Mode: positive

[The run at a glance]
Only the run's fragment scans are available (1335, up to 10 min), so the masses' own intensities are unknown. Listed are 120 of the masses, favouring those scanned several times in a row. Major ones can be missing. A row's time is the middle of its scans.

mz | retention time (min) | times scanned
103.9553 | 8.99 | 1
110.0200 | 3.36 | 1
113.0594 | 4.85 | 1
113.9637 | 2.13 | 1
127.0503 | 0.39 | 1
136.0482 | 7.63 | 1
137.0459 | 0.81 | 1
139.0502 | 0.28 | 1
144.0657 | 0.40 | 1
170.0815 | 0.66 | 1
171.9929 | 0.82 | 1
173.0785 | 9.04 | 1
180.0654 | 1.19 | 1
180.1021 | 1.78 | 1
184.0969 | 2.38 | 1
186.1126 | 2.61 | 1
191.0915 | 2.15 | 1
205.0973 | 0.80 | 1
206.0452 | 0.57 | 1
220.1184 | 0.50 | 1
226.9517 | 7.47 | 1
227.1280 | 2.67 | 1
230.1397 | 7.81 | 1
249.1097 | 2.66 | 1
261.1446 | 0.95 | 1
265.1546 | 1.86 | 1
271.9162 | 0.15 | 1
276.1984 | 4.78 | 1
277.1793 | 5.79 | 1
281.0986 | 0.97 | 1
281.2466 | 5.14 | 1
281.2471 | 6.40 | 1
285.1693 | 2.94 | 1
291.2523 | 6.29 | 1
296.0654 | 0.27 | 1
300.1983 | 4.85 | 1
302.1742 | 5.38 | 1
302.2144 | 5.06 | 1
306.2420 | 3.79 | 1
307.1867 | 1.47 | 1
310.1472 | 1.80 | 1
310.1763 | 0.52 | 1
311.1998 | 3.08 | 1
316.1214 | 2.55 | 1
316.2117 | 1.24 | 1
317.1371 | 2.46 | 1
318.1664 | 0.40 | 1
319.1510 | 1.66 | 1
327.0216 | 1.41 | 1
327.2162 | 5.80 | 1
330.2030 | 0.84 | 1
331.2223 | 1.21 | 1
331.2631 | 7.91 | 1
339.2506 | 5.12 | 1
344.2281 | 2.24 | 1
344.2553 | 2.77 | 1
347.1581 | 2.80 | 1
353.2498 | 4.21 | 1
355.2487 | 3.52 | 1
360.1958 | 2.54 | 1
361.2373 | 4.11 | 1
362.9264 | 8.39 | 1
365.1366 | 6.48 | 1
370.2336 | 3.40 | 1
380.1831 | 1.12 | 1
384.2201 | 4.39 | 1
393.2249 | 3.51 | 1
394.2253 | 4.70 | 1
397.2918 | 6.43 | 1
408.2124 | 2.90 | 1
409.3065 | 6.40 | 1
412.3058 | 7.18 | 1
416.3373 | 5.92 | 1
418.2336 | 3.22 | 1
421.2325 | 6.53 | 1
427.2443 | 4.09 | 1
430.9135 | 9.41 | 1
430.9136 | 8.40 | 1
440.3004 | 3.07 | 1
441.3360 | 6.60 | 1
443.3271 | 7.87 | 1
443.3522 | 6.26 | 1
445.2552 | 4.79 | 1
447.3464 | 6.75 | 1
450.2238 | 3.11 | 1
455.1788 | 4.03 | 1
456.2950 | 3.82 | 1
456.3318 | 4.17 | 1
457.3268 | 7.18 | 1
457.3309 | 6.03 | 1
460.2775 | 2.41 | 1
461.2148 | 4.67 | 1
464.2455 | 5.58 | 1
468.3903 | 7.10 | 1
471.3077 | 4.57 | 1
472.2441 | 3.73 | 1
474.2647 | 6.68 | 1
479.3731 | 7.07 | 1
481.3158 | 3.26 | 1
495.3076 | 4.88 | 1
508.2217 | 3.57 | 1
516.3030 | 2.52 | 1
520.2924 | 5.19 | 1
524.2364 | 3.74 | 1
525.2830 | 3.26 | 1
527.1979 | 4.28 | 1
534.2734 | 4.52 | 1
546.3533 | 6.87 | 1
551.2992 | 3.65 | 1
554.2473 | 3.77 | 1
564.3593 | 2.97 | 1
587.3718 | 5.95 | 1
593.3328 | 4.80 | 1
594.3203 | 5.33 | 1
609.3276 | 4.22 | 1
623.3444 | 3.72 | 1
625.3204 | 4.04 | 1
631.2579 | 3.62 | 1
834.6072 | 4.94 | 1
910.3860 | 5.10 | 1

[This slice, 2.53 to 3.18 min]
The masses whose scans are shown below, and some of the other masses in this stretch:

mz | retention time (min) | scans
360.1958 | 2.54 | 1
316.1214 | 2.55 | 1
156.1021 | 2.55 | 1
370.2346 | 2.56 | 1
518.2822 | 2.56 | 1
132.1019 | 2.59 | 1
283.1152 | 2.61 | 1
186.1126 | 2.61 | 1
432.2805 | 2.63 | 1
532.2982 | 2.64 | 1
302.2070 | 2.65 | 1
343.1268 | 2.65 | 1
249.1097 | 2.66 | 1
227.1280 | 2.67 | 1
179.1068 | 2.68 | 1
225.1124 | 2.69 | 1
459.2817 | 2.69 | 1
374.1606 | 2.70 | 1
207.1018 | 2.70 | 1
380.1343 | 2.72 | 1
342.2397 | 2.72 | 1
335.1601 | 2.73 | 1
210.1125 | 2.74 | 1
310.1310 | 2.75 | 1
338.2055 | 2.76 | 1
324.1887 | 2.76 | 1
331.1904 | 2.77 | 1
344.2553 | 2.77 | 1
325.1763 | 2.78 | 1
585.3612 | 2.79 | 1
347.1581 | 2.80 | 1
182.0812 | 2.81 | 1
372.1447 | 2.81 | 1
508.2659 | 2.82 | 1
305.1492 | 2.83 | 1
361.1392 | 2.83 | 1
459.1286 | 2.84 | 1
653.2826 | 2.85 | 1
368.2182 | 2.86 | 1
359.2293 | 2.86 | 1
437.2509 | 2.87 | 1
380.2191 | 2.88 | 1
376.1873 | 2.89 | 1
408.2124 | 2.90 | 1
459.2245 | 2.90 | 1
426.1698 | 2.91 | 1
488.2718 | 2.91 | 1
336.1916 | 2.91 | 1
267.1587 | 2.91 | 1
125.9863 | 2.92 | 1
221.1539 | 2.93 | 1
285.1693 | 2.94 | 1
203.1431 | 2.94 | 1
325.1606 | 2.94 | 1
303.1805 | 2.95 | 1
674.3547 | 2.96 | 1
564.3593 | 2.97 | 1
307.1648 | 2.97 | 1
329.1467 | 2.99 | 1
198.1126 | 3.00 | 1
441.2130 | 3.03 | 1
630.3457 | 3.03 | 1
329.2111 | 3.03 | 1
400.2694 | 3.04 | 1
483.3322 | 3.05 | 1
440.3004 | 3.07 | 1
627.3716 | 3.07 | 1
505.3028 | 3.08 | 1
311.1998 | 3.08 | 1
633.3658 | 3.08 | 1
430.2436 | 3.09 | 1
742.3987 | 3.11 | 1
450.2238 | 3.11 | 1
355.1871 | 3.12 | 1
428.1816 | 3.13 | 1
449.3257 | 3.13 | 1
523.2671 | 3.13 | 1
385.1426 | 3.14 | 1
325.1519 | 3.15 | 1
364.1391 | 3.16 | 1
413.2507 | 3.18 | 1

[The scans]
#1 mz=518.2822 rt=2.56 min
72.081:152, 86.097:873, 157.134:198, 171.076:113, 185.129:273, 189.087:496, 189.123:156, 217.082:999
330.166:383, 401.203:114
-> Fragment formulas: 330.166 C14H24N3O6+, 217.082 C8H13N2O5+, 189.087 C7H13N2O4+, 86.097 C5H12N+. Likely formula C22H39N5O9 ([M+H]+, ion C22H40N5O9+). Confidence 0.98. Class: Carboxylic acids and derivatives.

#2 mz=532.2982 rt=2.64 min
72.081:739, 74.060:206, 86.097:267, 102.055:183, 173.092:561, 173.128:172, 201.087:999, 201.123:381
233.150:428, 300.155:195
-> Peaks explained: 201.087 C8H13N2O4+, 72.081 C4H10N+. Likely formula C23H41N5O9 ([M+H]+, ion C23H42N5O9+). Confidence 1.00.

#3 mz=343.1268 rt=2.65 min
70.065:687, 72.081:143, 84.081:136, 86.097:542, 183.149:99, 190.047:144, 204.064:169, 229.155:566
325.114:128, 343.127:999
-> Fragments with one fitting formula: 86.097 C5H12N+, 84.081 C5H10N+, 72.081 C4H10N+, 70.065 C4H8N+.

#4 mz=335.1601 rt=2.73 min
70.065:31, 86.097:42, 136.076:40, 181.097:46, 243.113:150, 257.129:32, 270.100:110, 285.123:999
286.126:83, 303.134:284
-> Assigned ions: 303.134 C16H19N2O4+, 285.123 C16H17N2O3+, 243.113 C14H15N2O2+. Likely formula C17H22N2O5 ([M+H]+, ion C17H23N2O5+). Confidence 0.73.

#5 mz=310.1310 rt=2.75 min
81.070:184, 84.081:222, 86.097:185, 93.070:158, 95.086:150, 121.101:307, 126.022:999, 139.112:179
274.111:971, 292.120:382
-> Assigned ions: 292.120 C12H22NO5S+, 274.111 C12H20NO4S+, 126.022 C2H8NO3S+, 121.101 C9H13+. Likely formula C12H23NO6S ([M+H]+, ion C12H24NO6S+). Confidence 0.97. Class: Fatty Acyls.
Candidates for C12H23NO6S [M+H]+, with the chance of each: O=C(O)CCCCCCCCC(=O)NCCS(=O)(=O)O (in silico), p=22%; none of these, p=78%

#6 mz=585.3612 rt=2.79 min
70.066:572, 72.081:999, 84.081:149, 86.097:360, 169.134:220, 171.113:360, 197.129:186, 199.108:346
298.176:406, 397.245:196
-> Peaks explained: 298.176 C14H24N3O4+, 199.108 C9H15N2O3+, 171.113 C8H15N2O2+, 86.097 C5H12N+, 72.081 C4H10N+, 70.066 C4H8N+. Likely formula C27H48N6O8 ([M+H]+, ion C27H49N6O8+). Confidence 0.92. Class: Polypeptides.
Candidates for C27H48N6O8 [M+H]+, with the chance of each: CC(NC(=O)C(NC(=O)C(NC(=O)C1CCCN1C(=O)C(N)C(C)O)C(C)C)C(C)C)C(=O)NC(C(=O)O)C(C)C (in silico), p=16%; none of these, p=84%

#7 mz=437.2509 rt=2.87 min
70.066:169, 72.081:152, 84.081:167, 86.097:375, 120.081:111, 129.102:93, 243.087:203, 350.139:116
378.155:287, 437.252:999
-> Fragments with one fitting formula: 120.081 C8H10N+, 86.097 C5H12N+, 84.081 C5H10N+, 72.081 C4H10N+, 70.066 C4H8N+.

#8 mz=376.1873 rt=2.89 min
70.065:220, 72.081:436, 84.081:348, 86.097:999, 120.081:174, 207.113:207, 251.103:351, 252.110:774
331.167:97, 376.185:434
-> Best ion formula, uncertain: C19H26N3O5+. This ion alone may not settle the call. Confidence 0.78.

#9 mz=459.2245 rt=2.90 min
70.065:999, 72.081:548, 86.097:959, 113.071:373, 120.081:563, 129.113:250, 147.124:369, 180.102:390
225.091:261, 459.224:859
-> Best ion formula, uncertain: C23H31N4O6+. This ion alone may not settle the call. Confidence 0.62.

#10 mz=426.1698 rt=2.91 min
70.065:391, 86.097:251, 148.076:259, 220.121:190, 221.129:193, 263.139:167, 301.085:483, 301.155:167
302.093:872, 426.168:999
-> Formula candidates: C19H28N3O6S+ 0.65. If right, neutral C19H27N3O6S, [M+H]+. Under C19H28N3O6S+: assigned product ions: 301.085 C12H17N2O5S+, 148.076 C9H10NO+, 70.065 C4H8N+.

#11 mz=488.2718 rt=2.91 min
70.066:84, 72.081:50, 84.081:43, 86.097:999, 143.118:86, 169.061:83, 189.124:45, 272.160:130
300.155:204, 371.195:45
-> Fragments: 300.155 C13H22N3O5+, 272.160 C12H22N3O4+, 86.097 C5H12N+. Likely formula C21H37N5O8 ([M+H]+, ion C21H38N5O8+). Confidence 0.71.

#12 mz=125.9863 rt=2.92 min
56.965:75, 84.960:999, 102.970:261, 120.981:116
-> Likely calcium adduct ion: CaC3H4NO2+. Confidence 0.65.

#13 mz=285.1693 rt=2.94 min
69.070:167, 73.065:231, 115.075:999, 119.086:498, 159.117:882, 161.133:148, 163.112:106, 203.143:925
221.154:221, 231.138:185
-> Assigned ions: 203.143 C14H19O+, 159.117 C12H15+, 119.086 C9H11+, 115.075 C6H11O2+. Composition C15H25O5+; not identified further. Confidence 0.99.

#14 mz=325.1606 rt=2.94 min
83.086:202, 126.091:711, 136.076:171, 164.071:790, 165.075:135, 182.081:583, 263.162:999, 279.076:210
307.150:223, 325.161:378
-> Mass differences fit H2O to 307.150. Fragments with one fitting formula: 126.091 C7H12NO+, 83.086 C6H11+.

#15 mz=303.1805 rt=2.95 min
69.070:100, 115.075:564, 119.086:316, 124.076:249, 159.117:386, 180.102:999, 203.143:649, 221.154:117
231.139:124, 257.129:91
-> Assigned ions: 203.143 C14H19O+, 159.117 C12H15+, 119.086 C9H11+, 115.075 C6H11O2+. Likely formula C15H26O6 ([M+H]+, ion C15H27O6+). Confidence 0.73.

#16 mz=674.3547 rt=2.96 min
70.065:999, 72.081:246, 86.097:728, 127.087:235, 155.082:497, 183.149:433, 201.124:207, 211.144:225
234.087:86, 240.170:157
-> Fragments with one fitting formula: 155.082 C7H11N2O2+, 86.097 C5H12N+, 72.081 C4H10N+, 70.065 C4H8N+.

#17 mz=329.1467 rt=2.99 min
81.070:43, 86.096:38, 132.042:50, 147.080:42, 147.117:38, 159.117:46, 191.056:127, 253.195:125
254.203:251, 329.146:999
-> Best ion formula, uncertain: C16H22N2NaO4+. This ion alone may not settle the call. Confidence 0.66.

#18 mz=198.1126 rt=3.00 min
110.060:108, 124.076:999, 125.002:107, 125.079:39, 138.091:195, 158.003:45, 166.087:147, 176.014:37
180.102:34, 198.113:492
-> Mass differences fit CH4O to 166.087, C2H4O2 to 138.091. Assigned product ions: 138.091 C8H12NO+, 124.076 C7H10NO+. Likely formula C10H15NO3 ([M+H]+, ion C10H16NO3+). Confidence 0.71.

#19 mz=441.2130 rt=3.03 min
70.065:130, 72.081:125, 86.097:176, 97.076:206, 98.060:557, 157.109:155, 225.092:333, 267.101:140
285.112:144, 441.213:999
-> Fragments: 285.112 C17H17O4+, 225.092 C15H13O2+, 157.109 C6H13N4O+, 98.060 C5H8NO+, 97.076 C5H9N2+, 86.097 C5H12N+. Likely formula C23H28N4O5 ([M+H]+, ion C23H29N4O5+). Confidence 0.76.
Candidates for C23H28N4O5 [M+H]+, with the chance of each: N=C(N)NCCCCNC(=O)C1c2cc(CCC(=O)O)ccc2OC1c1ccc(O)cc1 (in silico), p=13%; N=C(N)NCCCCNC(=O)C1C(c2ccc(O)cc2)C(C(=O)O)C1c1ccc(O)cc1 (in silico), p=3%; none of these, p=84%

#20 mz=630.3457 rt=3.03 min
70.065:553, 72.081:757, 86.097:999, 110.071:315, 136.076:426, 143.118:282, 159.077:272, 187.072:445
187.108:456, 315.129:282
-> Fragments: 86.097 C5H12N+, 72.081 C4H10N+. Likely formula C27H47N7O10 ([M+H]+, ion C27H48N7O10+). Confidence 0.89.

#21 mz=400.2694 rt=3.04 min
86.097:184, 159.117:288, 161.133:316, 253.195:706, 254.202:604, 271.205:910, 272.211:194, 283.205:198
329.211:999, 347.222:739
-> Assigned product ions: 329.211 C21H29O3+, 271.205 C19H27O+. [M+NH4]+ of C21H34O6; a weak lead is CC12CCC(O)CC1CCC1C2C(O)CC2(C)C1CCC2(O)C(O)C(=O)O or something close to it. Confidence 0.52.
Candidates for C21H34O6 [M+NH4]+, with the chance of each: CC12CCC(O)CC1CCC1C2C(O)CC2(C)C1CCC2(O)C(O)C(=O)O, p=20%; none of these, p=80%

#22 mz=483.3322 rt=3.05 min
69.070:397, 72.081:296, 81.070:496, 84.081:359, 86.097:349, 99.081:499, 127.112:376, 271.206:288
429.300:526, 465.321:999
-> Mass differences fit H2O to 465.321, 3 H2O to 429.300. Fragments: 465.321 C28H41N4O2+, 99.081 C6H11O+. Best ion formula, uncertain: C28H43N4O3+. Confidence 0.70.

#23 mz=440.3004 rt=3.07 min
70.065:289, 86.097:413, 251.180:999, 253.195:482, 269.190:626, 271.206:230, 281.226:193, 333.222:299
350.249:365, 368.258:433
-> Best ion formula, uncertain: C24H42NO6+. This spectrum alone may not be enough to confirm it. Confidence 0.55.

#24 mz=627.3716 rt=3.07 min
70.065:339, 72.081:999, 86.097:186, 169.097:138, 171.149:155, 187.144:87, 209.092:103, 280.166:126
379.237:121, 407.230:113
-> Fragments: 280.166 C14H22N3O3+, 171.149 C9H19N2O+, 169.097 C8H13N2O2+, 86.097 C5H12N+, 72.081 C4H10N+, 70.065 C4H8N+. Likely formula C29H50N6O9 ([M+H]+, ion C29H51N6O9+). Confidence 0.76.
Candidates for C29H50N6O9 [M+H]+, with the chance of each: CC(C)CC(NC(=O)C(C)NC(=O)C(NC(=O)C(NC(=O)C1CCCN1C(=O)C(N)CCC(=O)O)C(C)C)C(C)C)C(=O)O (in silico), p=12%; none of these, p=88%

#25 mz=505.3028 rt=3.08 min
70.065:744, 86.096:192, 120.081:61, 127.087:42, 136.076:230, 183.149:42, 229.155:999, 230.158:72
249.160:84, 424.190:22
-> Fragment formulas: 229.155 C11H21N2O3+, 136.076 C8H10NO+, 70.065 C4H8N+. [M+H]+ of C26H40N4O6; a weak lead is CCC(C)C(NC(=O)C1CCCN1C(=O)C(NC(=O)C(N)Cc1ccc(O)cc1)C(C)CC)C(=O)O or something close to it. Confidence 0.53.

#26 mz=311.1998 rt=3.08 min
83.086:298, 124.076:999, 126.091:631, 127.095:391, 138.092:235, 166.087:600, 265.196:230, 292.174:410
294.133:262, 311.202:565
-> Best ion formula, uncertain: C21H27O2+. This scan alone may not settle the call. Some main peaks are unassigned, so the spectrum may be mixed.

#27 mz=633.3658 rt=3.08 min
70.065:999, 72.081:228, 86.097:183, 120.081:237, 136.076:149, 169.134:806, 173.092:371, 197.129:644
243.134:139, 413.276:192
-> Fragments with one fitting formula: 173.092 C7H13N2O3+, 169.134 C9H17N2O+, 120.081 C8H10N+, 72.081 C4H10N+, 70.065 C4H8N+.

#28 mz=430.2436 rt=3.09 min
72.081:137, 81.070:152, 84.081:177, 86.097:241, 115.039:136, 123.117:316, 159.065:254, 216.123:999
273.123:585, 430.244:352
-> Fragments with one fitting formula: 123.117 C9H15+, 86.097 C5H12N+, 84.081 C5H10N+, 81.070 C6H9+, 72.081 C4H10N+.

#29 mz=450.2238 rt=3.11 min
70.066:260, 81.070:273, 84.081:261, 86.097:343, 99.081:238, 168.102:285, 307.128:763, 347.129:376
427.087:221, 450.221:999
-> Tentatively the lipid LPC 10:0;O (C18H38NO8P, [M+Na]+). This scan alone may not settle the call. Confidence 0.61.

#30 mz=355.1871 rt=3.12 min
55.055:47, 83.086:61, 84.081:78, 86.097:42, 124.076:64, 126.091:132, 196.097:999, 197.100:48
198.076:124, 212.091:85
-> Composition C20H28NaO4+; not identified further. This ion alone may not settle the call. Some main peaks are unassigned, so the spectrum may be mixed.

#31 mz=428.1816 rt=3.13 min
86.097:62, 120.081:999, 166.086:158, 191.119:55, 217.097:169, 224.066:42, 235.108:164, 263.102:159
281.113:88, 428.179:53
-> [M+H]+ of C22H25N3O6; a weak lead is Phe-Asp-Phe, NC(Cc1ccccc1)C(=O)NC(CC(=O)O)C(=O)NC(Cc1ccccc1)C(=O)O or something close to it. Confidence 0.66.

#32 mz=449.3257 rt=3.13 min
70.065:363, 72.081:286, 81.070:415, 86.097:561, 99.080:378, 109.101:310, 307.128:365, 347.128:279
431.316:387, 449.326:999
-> Mass differences fit H2O to 431.316. Fragments with one fitting formula: 109.101 C8H13+, 99.080 C6H11O+, 86.097 C5H12N+, 81.070 C6H9+, 70.065 C4H8N+.

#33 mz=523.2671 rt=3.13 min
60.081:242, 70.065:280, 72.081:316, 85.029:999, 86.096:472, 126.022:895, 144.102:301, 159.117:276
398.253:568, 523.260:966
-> Fragments with one fitting formula: 144.102 C7H14NO2+, 86.096 C5H12N+, 85.029 C4H5O2+, 72.081 C4H10N+, 70.065 C4H8N+.

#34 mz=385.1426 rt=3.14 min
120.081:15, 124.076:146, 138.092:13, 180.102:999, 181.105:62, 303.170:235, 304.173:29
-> Formula candidates: C17H25N2O6S+ 0.76. If right, neutral C17H24N2O6S, [M+H]+. Under C17H25N2O6S+: assigned product ions: 303.170 C17H23N2O3+, 180.102 C10H14NO2+, 124.076 C7H10NO+.

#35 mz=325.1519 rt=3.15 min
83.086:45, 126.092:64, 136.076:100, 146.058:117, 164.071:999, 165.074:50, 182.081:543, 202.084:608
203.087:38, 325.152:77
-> Composition C17H22N2NaO3+; not identified further. This ion alone may not settle the call. Confidence 0.95.

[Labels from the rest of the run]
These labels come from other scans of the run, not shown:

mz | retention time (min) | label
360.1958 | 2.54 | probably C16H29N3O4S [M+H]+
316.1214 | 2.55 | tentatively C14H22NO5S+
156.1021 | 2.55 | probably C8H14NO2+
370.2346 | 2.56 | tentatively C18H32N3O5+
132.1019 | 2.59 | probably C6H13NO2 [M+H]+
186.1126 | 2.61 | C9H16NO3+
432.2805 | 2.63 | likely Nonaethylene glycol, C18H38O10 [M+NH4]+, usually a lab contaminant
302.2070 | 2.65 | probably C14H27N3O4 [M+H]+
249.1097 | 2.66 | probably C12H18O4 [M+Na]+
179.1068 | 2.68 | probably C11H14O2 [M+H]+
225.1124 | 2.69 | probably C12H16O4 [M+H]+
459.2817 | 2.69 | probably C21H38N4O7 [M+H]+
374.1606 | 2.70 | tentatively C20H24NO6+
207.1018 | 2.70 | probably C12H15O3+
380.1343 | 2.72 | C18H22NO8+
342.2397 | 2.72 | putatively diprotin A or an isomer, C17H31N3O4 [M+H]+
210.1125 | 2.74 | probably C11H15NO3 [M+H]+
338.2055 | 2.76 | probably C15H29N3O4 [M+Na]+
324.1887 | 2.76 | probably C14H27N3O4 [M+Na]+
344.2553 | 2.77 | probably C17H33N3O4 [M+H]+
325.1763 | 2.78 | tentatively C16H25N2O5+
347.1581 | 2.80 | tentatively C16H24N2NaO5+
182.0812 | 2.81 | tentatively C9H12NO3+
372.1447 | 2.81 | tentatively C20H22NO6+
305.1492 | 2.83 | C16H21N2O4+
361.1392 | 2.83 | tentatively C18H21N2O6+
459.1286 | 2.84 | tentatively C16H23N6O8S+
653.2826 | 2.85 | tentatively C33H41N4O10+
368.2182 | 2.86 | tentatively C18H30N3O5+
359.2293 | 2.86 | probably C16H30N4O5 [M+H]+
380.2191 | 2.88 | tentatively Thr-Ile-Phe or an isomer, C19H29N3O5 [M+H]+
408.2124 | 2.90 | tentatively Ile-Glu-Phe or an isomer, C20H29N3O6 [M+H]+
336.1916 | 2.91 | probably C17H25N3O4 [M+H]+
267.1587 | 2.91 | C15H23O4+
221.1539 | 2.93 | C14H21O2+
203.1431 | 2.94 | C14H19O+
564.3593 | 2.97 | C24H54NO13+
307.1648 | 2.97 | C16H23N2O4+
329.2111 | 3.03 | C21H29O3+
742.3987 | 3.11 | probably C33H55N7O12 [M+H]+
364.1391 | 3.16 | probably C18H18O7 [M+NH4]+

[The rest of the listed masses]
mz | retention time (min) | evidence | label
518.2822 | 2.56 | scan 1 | probably C22H39N5O9 [M+H]+
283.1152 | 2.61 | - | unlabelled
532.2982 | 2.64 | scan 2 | probably C23H41N5O9 [M+H]+
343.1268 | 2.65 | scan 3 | unlabelled
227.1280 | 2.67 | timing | probably [M+H]+ of the molecule that gives 249.1097 (C12H18O4)
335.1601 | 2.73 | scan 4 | probably C17H22N2O5 [M+H]+
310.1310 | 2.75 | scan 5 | probably C12H23NO6S [M+H]+
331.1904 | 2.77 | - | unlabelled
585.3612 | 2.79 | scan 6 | probably C27H48N6O8 [M+H]+
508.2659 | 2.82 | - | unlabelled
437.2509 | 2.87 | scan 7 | unlabelled
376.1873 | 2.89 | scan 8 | tentatively C19H26N3O5+
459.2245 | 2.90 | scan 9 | tentatively C23H31N4O6+
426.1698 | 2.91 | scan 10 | unlabelled
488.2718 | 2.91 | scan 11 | probably C21H37N5O8 [M+H]+
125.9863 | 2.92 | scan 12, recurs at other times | probably a calcium adduct ion (perhaps background, or a peak's tail)
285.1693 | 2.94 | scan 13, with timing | probably [M+H-H2O]+ of the molecule that gives 303.1805 (C15H26O6)
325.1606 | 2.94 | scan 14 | unlabelled
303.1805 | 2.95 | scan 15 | probably C15H26O6 [M+H]+
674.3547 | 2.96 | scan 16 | unlabelled
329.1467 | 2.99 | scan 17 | tentatively C16H22N2NaO4+
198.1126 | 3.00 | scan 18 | probably C10H15NO3 [M+H]+
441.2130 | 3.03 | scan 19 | probably C23H28N4O5 [M+H]+
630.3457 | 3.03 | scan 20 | probably C27H47N7O10 [M+H]+
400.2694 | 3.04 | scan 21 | tentatively CC12CCC(O)CC1CCC1C2C(O)CC2(C)C1CCC2(O)C(O)C(=O)O or an isomer, C21H34O6 [M+NH4]+
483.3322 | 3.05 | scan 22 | tentatively C28H43N4O3+
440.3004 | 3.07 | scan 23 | tentatively C24H42NO6+
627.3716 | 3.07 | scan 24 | probably C29H50N6O9 [M+H]+
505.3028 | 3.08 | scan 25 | tentatively CCC(C)C(NC(=O)C1CCCN1C(=O)C(NC(=O)C(N)Cc1ccc(O)cc1)C(C)CC)C(=O)O or an isomer, C26H40N4O6 [M+H]+
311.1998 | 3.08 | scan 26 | tentatively C21H27O2+ (the spectrum may be mixed)
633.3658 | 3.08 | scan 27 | unlabelled
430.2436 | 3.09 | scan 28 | unlabelled
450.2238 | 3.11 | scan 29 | tentatively LPC 10:0;O, C18H38NO8P [M+Na]+
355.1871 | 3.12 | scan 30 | probably C20H28NaO4+ (the spectrum may be mixed)
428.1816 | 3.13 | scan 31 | tentatively Phe-Asp-Phe or an isomer, C22H25N3O6 [M+H]+
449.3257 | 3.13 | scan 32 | unlabelled
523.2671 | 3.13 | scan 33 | unlabelled
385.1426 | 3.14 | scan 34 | unlabelled
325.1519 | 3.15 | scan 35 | probably C17H22N2NaO3+
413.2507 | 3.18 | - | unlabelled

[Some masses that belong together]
- At 2.66 min, 2 masses probably come from one molecule, C12H18O4: 249.1097 [M+Na]+ and 227.1280 [M+H]+.
- At 2.95 min, 2 masses probably come from one molecule, C15H26O6: 303.1805 [M+H]+ and 285.1693 [M+H-H2O]+.